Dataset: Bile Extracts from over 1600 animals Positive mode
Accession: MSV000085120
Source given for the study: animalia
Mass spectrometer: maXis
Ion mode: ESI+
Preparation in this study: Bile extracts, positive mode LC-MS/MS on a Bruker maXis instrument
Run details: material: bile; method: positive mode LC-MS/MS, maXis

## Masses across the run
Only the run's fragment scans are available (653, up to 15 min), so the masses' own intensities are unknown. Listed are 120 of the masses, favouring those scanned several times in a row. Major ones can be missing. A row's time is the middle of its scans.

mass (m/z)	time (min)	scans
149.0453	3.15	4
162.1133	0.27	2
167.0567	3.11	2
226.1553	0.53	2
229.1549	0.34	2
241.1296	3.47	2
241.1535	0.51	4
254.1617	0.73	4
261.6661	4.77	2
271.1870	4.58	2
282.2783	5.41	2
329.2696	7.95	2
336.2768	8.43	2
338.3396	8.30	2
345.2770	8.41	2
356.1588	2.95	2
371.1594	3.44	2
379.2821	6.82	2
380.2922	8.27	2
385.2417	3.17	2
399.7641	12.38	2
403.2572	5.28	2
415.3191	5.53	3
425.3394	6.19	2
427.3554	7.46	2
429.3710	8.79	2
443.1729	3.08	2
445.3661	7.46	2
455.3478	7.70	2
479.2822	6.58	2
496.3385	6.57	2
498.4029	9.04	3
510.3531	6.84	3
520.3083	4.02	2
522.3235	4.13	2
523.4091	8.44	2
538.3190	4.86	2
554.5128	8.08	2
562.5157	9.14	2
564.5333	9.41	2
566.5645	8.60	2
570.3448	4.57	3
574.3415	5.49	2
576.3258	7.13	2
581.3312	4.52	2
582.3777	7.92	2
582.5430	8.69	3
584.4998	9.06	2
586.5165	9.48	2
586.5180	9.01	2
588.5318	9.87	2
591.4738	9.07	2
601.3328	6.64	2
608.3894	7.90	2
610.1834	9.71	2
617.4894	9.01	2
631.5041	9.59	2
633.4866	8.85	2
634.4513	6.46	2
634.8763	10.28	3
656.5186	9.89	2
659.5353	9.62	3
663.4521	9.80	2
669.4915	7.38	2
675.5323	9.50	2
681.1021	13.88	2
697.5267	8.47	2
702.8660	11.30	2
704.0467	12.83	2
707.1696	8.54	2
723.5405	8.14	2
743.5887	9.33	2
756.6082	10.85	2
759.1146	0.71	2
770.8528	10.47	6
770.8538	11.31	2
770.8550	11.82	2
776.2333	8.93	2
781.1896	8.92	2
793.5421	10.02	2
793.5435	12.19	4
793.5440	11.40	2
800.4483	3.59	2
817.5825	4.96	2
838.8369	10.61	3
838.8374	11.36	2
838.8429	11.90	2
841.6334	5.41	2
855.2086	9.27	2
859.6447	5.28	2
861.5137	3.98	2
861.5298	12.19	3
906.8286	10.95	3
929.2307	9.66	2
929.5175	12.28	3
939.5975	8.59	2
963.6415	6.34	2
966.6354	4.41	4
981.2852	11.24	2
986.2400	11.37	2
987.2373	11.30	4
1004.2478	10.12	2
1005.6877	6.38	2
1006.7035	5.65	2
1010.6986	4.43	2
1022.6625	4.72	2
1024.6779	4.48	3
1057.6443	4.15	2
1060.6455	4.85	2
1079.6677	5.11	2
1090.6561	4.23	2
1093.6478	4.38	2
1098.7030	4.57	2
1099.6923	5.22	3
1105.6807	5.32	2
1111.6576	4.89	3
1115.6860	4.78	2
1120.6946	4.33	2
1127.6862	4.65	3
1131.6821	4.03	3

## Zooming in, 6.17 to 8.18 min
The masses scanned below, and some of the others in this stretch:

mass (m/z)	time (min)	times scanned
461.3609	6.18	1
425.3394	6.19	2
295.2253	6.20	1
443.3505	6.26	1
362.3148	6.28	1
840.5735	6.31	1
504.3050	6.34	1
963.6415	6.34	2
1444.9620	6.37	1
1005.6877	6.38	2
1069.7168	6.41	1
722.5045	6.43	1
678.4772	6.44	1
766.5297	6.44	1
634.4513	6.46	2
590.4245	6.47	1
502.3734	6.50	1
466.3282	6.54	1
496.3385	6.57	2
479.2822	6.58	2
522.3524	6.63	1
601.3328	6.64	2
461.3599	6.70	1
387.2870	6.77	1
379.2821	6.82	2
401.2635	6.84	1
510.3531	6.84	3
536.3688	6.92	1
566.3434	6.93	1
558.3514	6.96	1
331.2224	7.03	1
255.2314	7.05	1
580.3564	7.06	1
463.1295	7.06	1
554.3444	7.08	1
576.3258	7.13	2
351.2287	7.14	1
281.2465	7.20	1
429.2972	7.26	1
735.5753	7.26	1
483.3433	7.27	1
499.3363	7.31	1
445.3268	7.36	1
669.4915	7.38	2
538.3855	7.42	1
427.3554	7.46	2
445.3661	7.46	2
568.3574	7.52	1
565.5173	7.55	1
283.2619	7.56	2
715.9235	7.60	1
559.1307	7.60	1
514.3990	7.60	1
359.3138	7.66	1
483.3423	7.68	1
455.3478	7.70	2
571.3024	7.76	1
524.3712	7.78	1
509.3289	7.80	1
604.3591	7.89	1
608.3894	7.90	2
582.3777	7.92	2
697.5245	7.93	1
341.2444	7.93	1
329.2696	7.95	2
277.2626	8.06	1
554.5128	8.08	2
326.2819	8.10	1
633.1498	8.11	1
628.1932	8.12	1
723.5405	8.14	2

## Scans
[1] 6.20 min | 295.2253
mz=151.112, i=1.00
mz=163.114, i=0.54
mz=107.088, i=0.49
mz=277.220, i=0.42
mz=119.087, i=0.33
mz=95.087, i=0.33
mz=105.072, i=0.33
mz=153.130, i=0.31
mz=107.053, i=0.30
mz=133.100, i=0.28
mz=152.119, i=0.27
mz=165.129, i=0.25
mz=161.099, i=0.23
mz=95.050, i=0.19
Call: Ion formula C18H31O3+; adduct and structure open. (p = 1.00).
Fragment ions:
- 165.129 C11H17O+
- 151.112 C10H15O+
- 133.100 C10H13+
- 119.087 C9H11+
- 95.087 C7H11+
- 95.050 C6H7O+

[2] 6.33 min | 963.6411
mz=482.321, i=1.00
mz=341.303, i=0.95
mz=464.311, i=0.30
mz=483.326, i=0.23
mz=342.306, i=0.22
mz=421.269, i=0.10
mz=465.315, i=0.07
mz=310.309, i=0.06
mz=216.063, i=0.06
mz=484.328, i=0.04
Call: Ion formula C46H97N2O14P2+; adduct and structure open. (p = 0.95).
Fragment ions:
- 341.303 C21H41O3+
- 310.309 C20H40NO+
- 216.063 C5H15NO6P+

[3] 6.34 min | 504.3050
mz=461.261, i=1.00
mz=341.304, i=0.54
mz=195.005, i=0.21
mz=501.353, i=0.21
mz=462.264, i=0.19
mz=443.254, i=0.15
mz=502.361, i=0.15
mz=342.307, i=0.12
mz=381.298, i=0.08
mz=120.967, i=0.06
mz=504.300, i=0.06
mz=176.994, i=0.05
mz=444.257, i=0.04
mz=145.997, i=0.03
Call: [M+Na]+ of C23H48NO7P. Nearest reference: LPE 18:0; the fit is partial.
Fragment ions:
- 504.300 precursor
- 461.261 C21H43NaO7P+ (loss of C2H5N)
- 443.254 C21H41NaO6P+ (loss of C2H7NO)
- 381.298 C21H42NaO4+
- 341.304 C21H41O3+
- 145.997 C2H6NNaO3P+
- 120.967 C2H2O4P+

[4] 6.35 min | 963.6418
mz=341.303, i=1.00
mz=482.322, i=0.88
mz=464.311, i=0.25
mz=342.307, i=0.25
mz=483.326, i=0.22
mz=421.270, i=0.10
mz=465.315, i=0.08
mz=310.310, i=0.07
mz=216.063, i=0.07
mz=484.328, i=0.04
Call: Appears at about the same time as scan 3, and the two masses fit one molecule, C23H48NO7P, as [M+Na]+ there and [2M+H]+ here. The ion is then C46H97N2O14P2+.
Fragment ions:
- 341.303 C21H41O3+
- 310.310 C20H40NO+
- 216.063 C5H15NO6P+

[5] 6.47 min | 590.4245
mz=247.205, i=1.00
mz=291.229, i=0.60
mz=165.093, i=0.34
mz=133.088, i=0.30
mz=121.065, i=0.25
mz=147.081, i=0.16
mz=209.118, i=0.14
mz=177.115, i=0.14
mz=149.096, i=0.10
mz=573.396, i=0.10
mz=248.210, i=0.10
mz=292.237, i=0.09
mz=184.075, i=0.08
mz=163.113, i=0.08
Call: Ion formula C31H60NO9+; adduct and structure open. (p = 1.00).
Fragment ions:
- 573.396 C31H57O9+ (loss of NH3)
- 291.229 C19H31O2+
- 247.205 C17H27O+
- 209.118 C12H17O3+
- 184.075 C12H10NO+
- 165.093 C10H13O2+
- 163.113 C11H15O+
- 149.096 C10H13O+
- 147.081 C10H11O+
- 121.065 C8H9O+

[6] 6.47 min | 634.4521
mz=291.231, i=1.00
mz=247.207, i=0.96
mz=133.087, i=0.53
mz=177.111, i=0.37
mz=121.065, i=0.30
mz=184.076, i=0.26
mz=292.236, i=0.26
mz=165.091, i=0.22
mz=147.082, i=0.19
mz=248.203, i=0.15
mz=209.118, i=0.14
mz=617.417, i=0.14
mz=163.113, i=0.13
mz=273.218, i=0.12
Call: Ion formula C33H64NO10+; adduct and structure open. (p = 1.00).
Fragment ions:
- 291.231 C19H31O2+
- 248.203 C16H26NO+
- 247.207 C17H27O+
- 209.118 C12H17O3+
- 184.076 C12H10NO+
- 177.111 C8H17O4+
- 165.091 C10H13O2+
- 163.113 C11H15O+
- 147.082 C10H11O+
- 133.087 C6H13O3+
- 121.065 C8H9O+

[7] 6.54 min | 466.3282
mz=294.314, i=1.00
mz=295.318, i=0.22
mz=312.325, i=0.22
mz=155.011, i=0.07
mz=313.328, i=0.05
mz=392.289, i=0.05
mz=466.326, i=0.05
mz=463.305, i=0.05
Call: Likely formula C23H48NO6P ([M+H]+, ion C23H49NO6P+). (p = 0.98).
Fragment ions:
- 466.326 precursor
- 392.289 C20H43NO4P+ (loss of C3H6O2)
- 312.325 C20H42NO+
- 294.314 C20H40N+
Structure candidates for C23H48NO6P [M+H]+, most likely first:
- 9% CCCCCCCCC=CCCCCCCCCNCCOP(=O)(O)OCC(O)CO (in silico)
- 91% none of these

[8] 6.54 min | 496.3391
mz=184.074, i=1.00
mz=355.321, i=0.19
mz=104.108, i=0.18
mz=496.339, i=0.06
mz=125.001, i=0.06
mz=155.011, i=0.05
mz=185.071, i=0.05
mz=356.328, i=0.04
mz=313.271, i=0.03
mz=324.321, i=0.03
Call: Ion formula C24H51NO7P+; adduct and structure open. (p = 0.99).
Fragment ions:
- 496.339 precursor
- 355.321 C22H43O3+
- 155.011 C3H8O5P+
- 125.001 C2H6O4P+
- 104.108 C5H14NO+

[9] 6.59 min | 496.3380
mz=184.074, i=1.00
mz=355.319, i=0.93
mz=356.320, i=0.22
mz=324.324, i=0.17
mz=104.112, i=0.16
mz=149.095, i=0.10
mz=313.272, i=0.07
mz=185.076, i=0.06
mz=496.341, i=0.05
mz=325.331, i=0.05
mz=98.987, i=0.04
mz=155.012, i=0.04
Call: Ion formula C24H51NO7P+; adduct and structure open. (p = 1.00).
Fragment ions:
- 496.341 precursor
- 355.319 C22H43O3+
- 324.324 C21H42NO+
- 313.272 C19H37O3+
- 149.095 C10H13O+

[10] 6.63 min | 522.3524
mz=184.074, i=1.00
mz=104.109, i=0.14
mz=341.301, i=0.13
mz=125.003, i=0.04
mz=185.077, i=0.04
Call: Ion formula C26H53NO7P+; adduct and structure open. (p = 1.00).
Fragment ions:
- 184.074 C5H15NO4P+
- 104.109 C5H14NO+

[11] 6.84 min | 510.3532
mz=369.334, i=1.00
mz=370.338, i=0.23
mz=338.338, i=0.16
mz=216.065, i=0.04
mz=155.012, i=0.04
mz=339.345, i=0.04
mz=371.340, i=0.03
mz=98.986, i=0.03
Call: Level 3: LPE 20:0 | C25H52NO7P | [M+H]+.
Fragment ions:
- 369.334 C23H45O3+

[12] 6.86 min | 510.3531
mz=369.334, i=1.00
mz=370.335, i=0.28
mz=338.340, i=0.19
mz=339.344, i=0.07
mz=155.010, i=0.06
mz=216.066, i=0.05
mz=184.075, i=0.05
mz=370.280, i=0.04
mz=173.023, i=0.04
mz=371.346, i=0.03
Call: Lipid: LPE 20:0 (C25H52NO7P, [M+H]+).
Fragment ions:
- 369.334 C23H45O3+
- 338.340 C22H44NO+
- 155.010 C3H8O5P+

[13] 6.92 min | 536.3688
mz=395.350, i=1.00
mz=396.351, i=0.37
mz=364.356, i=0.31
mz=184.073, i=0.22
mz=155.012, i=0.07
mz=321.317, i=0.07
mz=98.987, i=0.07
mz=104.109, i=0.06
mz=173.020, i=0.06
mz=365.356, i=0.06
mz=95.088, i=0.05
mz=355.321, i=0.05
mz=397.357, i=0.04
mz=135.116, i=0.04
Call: Ion formula C27H55NO7P+; adduct and structure open. (p = 1.00).
Fragment ions:
- 395.350 C25H47O3+
- 364.356 C24H46NO+
- 355.321 C22H43O3+
- 321.317 C22H41O+
- 184.073 C5H15NO4P+
- 173.020 C3H10O6P+
- 135.116 C10H15+

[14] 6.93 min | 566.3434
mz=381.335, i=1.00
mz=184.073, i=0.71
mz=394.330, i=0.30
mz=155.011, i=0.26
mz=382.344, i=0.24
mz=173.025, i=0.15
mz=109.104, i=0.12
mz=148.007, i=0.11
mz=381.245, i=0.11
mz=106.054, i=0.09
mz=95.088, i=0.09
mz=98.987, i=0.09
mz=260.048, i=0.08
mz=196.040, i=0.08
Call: Tentatively the lipid LPS 21:1 (C27H52NO9P, [M+H]+). (p = 0.55).
Fragment ions:
- 394.330 C24H44NO3+
- 381.335 C24H45O3+
- 184.073 C5H15NO4P+
- 155.011 C3H8O5P+

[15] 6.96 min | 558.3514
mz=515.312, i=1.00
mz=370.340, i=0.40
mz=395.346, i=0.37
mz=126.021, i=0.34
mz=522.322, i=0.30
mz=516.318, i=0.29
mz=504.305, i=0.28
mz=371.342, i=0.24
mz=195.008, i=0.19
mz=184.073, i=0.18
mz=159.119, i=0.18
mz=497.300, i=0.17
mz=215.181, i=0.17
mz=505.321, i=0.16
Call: Probably LPE 22:1, C27H54NO7P, as [M+Na]+. (p = 0.76).
Fragment ions:
- 515.312 C25H49NaO7P+ (loss of C2H5N)
- 497.300 C25H47NaO6P+ (loss of C2H7NO)
- 215.181 C16H23+

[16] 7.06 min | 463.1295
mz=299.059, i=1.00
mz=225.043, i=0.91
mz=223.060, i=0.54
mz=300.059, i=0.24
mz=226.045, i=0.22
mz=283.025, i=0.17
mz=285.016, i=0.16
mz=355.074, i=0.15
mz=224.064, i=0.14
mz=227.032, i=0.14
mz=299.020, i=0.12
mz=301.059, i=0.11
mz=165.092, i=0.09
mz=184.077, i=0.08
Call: Reads as siloxane background ion. (p = 0.92)

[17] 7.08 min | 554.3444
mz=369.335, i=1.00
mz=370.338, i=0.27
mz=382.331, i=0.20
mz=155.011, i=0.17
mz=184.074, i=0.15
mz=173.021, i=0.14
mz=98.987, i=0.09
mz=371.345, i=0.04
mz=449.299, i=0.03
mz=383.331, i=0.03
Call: Probably LPS 20:0, C26H52NO9P, as [M+H]+. (p = 0.78).
Fragment ions:
- 382.331 C23H44NO3+
- 369.335 C23H45O3+
- 184.074 C5H15NO4P+
- 173.021 C3H10O6P+

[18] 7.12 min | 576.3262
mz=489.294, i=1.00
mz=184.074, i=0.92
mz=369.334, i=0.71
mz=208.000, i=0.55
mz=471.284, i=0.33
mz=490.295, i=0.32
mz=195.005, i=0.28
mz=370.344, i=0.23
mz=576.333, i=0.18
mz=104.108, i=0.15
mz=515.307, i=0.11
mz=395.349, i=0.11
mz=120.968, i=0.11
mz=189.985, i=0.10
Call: Comes out with scan 17, and the two masses fit one molecule, C26H52NO9P, as [M+H]+ there and [M+Na]+ here. That would make the ion C26H52NNaO9P+.
Fragment ions:
- 576.333 precursor
- 370.344 C24H45NNa+
- 369.334 C23H45O3+
- 120.968 C2H2O4P+
- 104.108 C5H14NO+

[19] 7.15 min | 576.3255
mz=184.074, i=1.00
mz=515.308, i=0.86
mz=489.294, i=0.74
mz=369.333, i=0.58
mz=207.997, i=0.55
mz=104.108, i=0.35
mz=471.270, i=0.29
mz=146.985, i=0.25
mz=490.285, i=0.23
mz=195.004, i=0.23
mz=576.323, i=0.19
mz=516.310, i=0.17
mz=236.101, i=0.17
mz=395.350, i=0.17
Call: Appears at about the same time as scan 17, and together they fit one molecule, C26H52NO9P, as [M+H]+ there and [M+Na]+ here. That would make the ion C26H52NNaO9P+.
Fragment ions:
- 576.323 precursor
- 515.308 C25H49NaO7P+ (loss of CH3NO2)
- 369.333 C23H45O3+
- 236.101 C7H20NNaO4P+
- 207.997 C3H8NNaO6P+
- 146.985 C4H4O4P+
- 104.108 C5H14NO+

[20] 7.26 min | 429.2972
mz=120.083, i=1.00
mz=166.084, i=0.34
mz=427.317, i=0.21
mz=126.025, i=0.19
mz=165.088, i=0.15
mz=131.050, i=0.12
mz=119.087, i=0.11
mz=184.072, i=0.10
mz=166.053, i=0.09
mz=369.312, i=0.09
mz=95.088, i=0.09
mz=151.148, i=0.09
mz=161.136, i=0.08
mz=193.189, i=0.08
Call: Ion formula C25H42NaO4+; adduct and structure open. Another ion of the same compound would help confirm this. Much of the strong signal is not assigned to this ion.

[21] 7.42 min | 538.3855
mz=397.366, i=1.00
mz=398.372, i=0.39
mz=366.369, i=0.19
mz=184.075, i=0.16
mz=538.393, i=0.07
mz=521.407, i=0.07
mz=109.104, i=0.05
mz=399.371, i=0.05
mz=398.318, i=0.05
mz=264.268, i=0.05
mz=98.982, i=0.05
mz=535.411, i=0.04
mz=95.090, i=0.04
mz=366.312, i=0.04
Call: Ion formula C27H57NO7P+; adduct and structure open. (p = 1.00). Class: Glycerophospholipids.
Fragment ions:
- 538.393 precursor
- 397.366 C25H49O3+
- 366.312 C19H45NO3P+
- 264.268 C18H34N+

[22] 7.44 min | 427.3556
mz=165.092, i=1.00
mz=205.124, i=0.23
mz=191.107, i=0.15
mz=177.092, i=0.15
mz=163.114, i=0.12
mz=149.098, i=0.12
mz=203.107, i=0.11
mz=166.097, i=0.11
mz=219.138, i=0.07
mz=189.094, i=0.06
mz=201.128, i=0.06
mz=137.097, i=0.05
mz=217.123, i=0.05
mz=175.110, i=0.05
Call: Ion formula C29H47O2+; adduct and structure open. Another ion of the same compound would help confirm this. (p = 0.95).
Fragment ions:
- 219.138 C14H19O2+
- 217.123 C14H17O2+
- 205.124 C13H17O2+
- 203.107 C13H15O2+
- 201.128 C14H17O+
- 191.107 C12H15O2+
- 177.092 C11H13O2+
- 175.110 C12H15O+
- 165.092 C10H13O2+
- 137.097 C9H13O+

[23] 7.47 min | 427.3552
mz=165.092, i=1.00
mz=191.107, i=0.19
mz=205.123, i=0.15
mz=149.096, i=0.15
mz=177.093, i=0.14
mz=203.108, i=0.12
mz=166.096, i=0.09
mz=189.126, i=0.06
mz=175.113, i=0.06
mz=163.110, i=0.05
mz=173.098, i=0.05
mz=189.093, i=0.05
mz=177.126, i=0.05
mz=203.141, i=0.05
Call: Ion formula C29H47O2+; adduct and structure open. (p = 0.94).
Fragment ions:
- 205.123 C13H17O2+
- 203.141 C14H19O+
- 203.108 C13H15O2+
- 191.107 C12H15O2+
- 189.126 C13H17O+
- 189.093 C12H13O2+
- 177.126 C12H17O+
- 177.093 C11H13O2+
- 175.113 C12H15O+
- 173.098 C12H13O+
- 165.092 C10H13O2+
- 163.110 C11H15O+
- 149.096 C10H13O+
Structure candidates for C29H46O2 [M+H]+, most likely first:
- 48% CC(C)=CCCC(C)=CCCC(C)CCCC1(C)CCc2c(C)c(O)c(C)c(C)c2O1
- 52% none of these

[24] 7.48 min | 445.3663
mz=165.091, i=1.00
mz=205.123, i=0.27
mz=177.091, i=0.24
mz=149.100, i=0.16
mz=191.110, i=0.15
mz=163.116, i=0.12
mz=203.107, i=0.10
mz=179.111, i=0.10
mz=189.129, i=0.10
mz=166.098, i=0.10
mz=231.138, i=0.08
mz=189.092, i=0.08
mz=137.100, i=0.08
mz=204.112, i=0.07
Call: Ion formula C29H49O3+; adduct and structure open. (p = 1.00). Class: Prenol lipids.
Fragment ions:
- 231.138 C15H19O2+
- 205.123 C13H17O2+
- 203.107 C13H15O2+
- 189.129 C13H17O+
- 189.092 C12H13O2+
- 177.091 C11H13O2+
- 165.091 C10H13O2+

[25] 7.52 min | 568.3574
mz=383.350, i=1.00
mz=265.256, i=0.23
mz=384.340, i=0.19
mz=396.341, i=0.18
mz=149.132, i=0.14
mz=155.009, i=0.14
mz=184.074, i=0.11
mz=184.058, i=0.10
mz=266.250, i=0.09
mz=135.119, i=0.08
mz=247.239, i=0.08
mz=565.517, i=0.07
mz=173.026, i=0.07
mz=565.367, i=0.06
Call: Tentatively the lipid LPS 21:0 (C27H54NO9P, [M+H]+). (p = 0.66).
Fragment ions:
- 383.350 C24H47O3+
- 266.250 C17H32NO+
- 265.256 C18H33O+
- 184.074 C5H15NO4P+
- 149.132 C11H17+
- 135.119 C10H15+

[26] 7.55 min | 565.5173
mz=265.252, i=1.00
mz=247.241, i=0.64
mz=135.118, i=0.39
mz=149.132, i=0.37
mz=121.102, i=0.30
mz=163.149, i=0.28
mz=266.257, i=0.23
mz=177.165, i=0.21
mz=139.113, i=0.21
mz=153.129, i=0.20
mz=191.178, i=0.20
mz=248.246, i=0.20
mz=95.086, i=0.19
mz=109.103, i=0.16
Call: Ion formula C36H69O4+; adduct and structure open. (p = 1.00).
Fragment ions:
- 265.252 C18H33O+
- 247.241 C18H31+
- 191.178 C14H23+
- 177.165 C13H21+
- 163.149 C12H19+
- 153.129 C10H17O+
- 149.132 C11H17+
- 139.113 C9H15O+
- 135.118 C10H15+
- 121.102 C9H13+
- 109.103 C8H13+
- 95.086 C7H11+

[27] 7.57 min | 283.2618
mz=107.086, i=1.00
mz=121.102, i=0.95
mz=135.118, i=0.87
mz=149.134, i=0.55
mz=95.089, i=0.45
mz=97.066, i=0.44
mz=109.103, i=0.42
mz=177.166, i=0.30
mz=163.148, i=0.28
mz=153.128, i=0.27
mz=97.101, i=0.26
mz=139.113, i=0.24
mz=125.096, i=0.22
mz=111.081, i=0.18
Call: Likely formula C18H34O2 ([M+H]+, ion C18H35O2+). (p = 0.90).
Fragment ions:
- 153.128 C10H17O+
- 149.134 C11H17+
- 139.113 C9H15O+
- 135.118 C10H15+
- 125.096 C8H13O+
- 121.102 C9H13+
- 111.081 C7H11O+
- 107.086 C8H11+
- 97.101 C7H13+
- 97.066 C6H9O+

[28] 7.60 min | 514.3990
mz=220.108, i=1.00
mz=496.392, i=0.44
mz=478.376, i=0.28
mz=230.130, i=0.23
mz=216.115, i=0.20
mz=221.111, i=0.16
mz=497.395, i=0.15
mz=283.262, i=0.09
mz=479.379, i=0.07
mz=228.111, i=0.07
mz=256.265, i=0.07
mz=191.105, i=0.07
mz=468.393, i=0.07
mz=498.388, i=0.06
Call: Neutral losses: H2O to 496.392, 2 H2O to 478.376.

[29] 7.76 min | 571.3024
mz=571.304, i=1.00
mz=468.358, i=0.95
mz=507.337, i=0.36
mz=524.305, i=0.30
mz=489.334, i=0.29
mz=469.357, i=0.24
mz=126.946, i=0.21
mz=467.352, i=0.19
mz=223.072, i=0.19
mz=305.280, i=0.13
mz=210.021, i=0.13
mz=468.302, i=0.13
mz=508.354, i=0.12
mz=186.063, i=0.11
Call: Formula candidates: C26H48N2NaO8S+, score 0.11.

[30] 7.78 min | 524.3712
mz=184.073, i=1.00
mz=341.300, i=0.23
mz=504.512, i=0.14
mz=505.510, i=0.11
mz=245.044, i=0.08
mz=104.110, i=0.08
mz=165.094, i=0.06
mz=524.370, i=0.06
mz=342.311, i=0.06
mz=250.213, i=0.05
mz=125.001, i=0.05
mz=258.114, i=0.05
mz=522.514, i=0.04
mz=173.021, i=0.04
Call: Ion formula C26H55NO7P+; adduct and structure open. (p = 0.99).
Fragment ions:
- 524.370 precursor
- 184.073 C5H15NO4P+
- 173.021 C3H10O6P+
- 125.001 C2H6O4P+

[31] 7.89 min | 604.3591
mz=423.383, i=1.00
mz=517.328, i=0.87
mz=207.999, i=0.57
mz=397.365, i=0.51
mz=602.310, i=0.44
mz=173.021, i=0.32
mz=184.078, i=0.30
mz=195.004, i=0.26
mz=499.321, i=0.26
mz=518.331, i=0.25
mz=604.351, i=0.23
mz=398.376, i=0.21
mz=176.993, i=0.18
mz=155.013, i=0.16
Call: Tentatively the lipid LPS 22:0 (C28H56NO9P, [M+Na]+). Another ion of the same compound would help confirm this. (p = 0.59).
Fragment ions:
- 398.376 C26H49NNa+
- 397.365 C25H49O3+
- 176.993 C3H7NaO5P+

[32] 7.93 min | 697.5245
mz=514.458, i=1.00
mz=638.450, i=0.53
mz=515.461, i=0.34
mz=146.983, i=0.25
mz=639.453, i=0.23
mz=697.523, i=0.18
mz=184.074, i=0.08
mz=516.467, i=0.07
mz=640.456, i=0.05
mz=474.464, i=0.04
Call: [M+Na]+ of SM 32:1;O2, C37H75N2O6P. (p = 0.94).
Fragment ions:
- 697.523 precursor
- 638.450 C34H66NNaO6P+ (loss of C3H9N)

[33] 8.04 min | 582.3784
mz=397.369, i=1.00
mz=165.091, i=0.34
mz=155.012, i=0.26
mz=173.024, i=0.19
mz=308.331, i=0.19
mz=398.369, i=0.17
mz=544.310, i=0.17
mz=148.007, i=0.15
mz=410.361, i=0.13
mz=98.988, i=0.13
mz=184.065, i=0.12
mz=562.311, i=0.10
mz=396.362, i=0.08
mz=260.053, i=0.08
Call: Appears at about the same time as scan 31, and the two masses fit one molecule, C28H56NO9P, as [M+Na]+ there and [M+H]+ here. Probably LPS 22:0, C28H56NO9P, as [M+H]+. (p = 0.81).
Fragment ions:
- 410.361 C25H48NO3+
- 397.369 C25H49O3+
- 308.331 C21H42N+
- 165.091 C10H13O2+

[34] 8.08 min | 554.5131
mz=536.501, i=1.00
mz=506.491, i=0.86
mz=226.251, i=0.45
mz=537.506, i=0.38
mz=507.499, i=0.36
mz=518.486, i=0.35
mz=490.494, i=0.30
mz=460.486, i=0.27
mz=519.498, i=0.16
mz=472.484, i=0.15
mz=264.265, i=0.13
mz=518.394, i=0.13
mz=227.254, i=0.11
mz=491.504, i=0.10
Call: Likely formula C34H67NO4 ([M+H]+, ion C34H68NO4+). (p = 0.98).
Fragment ions:
- 536.501 C34H66NO3+ (loss of H2O)
- 506.491 C33H64NO2+ (loss of CH4O2)
- 490.494 C33H64NO+ (loss of CH2O2 + H2O)
- 472.484 C33H62N+
- 460.486 C32H62N+ (loss of C2H6O4)
- 226.251 C15H32N+

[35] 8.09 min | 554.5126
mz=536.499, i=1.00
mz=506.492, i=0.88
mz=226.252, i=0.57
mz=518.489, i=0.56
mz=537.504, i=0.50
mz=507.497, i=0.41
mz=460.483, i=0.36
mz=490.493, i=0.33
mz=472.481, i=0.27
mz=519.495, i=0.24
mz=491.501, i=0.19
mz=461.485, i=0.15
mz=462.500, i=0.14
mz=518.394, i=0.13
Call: Likely formula C34H67NO4 ([M+H]+, ion C34H68NO4+). (p = 0.98).
Fragment ions:
- 536.499 C34H66NO3+ (loss of H2O)
- 518.489 C34H64NO2+ (loss of 2 H2O)
- 506.492 C33H64NO2+ (loss of CH4O2)
- 462.500 C32H64N+ (loss of C2H4O4)
- 226.252 C15H32N+

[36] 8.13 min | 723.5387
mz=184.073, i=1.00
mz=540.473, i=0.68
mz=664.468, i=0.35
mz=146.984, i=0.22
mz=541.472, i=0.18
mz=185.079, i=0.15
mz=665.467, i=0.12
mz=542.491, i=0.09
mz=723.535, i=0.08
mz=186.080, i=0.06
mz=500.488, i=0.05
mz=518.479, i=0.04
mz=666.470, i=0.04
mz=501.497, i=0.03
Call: Ion formula C39H77N2NaO6P+; adduct and structure open. (p = 0.99). Class: Sphingolipids.
Fragment ions:
- 723.535 precursor
- 665.467 C35H67N2NaO6P+ (loss of C4H10)
- 664.468 C36H68NNaO6P+ (loss of C3H9N)
- 500.488 C34H62NO+
- 146.984 C4H4O4P+

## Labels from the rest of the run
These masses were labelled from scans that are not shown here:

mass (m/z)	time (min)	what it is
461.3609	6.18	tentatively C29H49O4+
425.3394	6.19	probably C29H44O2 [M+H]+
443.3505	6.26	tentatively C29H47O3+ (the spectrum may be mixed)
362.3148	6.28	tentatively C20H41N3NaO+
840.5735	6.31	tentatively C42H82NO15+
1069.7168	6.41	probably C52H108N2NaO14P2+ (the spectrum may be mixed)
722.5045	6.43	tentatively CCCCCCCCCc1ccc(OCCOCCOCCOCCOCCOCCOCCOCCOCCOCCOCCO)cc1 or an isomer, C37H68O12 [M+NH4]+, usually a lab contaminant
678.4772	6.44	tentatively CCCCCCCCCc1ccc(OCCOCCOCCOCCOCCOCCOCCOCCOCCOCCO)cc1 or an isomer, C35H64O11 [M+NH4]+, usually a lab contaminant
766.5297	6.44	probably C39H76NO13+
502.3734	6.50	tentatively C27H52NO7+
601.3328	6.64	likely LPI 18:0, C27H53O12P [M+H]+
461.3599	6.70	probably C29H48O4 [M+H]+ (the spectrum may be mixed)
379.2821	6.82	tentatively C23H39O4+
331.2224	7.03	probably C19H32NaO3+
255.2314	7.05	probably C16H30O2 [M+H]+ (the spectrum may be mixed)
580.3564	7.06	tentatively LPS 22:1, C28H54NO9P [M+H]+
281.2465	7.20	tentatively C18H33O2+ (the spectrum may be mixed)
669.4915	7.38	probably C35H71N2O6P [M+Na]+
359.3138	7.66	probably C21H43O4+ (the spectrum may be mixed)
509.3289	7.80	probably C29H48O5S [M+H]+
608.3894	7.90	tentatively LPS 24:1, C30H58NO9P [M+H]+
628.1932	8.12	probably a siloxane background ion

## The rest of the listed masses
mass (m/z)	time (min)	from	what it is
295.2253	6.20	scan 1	C18H31O3+
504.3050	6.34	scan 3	tentatively LPE 18:0 or an isomer, C23H48NO7P [M+Na]+
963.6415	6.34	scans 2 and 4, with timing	probably [2M+H]+ of the molecule that gives 504.3050 (tentatively LPE 18:0 or an isomer)
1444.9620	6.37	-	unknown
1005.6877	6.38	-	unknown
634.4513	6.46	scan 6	C33H64NO10+
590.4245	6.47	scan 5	C31H60NO9+
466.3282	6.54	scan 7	probably C23H48NO6P [M+H]+
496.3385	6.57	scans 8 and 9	C24H51NO7P+
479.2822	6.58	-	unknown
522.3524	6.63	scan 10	C26H53NO7P+
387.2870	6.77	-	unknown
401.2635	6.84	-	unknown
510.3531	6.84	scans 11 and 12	LPE 20:0, C25H52NO7P [M+H]+
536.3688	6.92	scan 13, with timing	probably [M+H]+ of the molecule that gives 558.3514 (likely LPE 22:1)
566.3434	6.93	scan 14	tentatively LPS 21:1, C27H52NO9P [M+H]+
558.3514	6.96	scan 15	likely LPE 22:1, C27H54NO7P [M+Na]+
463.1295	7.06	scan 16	probably a siloxane background ion
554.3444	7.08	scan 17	likely LPS 20:0, C26H52NO9P [M+H]+
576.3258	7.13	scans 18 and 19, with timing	probably [M+Na]+ of the molecule that gives 554.3444 (likely LPS 20:0)
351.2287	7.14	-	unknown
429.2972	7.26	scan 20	probably C25H42NaO4+ (the spectrum may be mixed)
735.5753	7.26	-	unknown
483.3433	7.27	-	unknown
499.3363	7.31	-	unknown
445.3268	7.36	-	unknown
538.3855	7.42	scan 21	C27H57NO7P+
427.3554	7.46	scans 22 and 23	probably C29H47O2+
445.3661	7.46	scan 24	C29H49O3+
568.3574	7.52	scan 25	tentatively LPS 21:0, C27H54NO9P [M+H]+
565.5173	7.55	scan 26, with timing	probably [2M+H]+ of the molecule that gives 283.2619 (C18H34O2)
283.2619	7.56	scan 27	probably C18H34O2 [M+H]+
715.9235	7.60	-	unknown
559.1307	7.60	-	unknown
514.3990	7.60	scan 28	unknown
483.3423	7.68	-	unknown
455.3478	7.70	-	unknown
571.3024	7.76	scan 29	unknown
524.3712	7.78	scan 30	C26H55NO7P+
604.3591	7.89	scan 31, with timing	probably [M+Na]+ of the molecule that gives 582.3777 (likely LPS 22:0)
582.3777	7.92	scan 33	likely LPS 22:0, C28H56NO9P [M+H]+
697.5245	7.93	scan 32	SM 32:1;O2, C37H75N2O6P [M+Na]+
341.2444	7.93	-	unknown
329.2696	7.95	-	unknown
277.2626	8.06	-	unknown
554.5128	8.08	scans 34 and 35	probably C34H67NO4 [M+H]+
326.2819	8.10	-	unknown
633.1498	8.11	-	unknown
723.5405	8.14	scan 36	C39H77N2NaO6P+

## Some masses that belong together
- At 6.34 min, 2 masses probably come from one molecule, tentatively LPE 18:0 or an isomer (C23H48NO7P): 504.3050 [M+Na]+ and 963.6415 [2M+H]+.
- At 6.96 min, 2 masses probably come from one molecule, likely LPE 22:1 (C27H54NO7P): 558.3514 [M+Na]+ and 536.3688 [M+H]+.
- At 7.08 min, 2 masses probably come from one molecule, likely LPS 20:0 (C26H52NO9P): 554.3444 [M+H]+ and 576.3258 [M+Na]+.
- At 7.56 min, 2 masses probably come from one molecule, C18H34O2: 283.2619 [M+H]+ and 565.5173 [2M+H]+.
- At 7.92 min, 2 masses probably come from one molecule, likely LPS 22:0 (C28H56NO9P): 582.3777 [M+H]+ and 604.3591 [M+Na]+.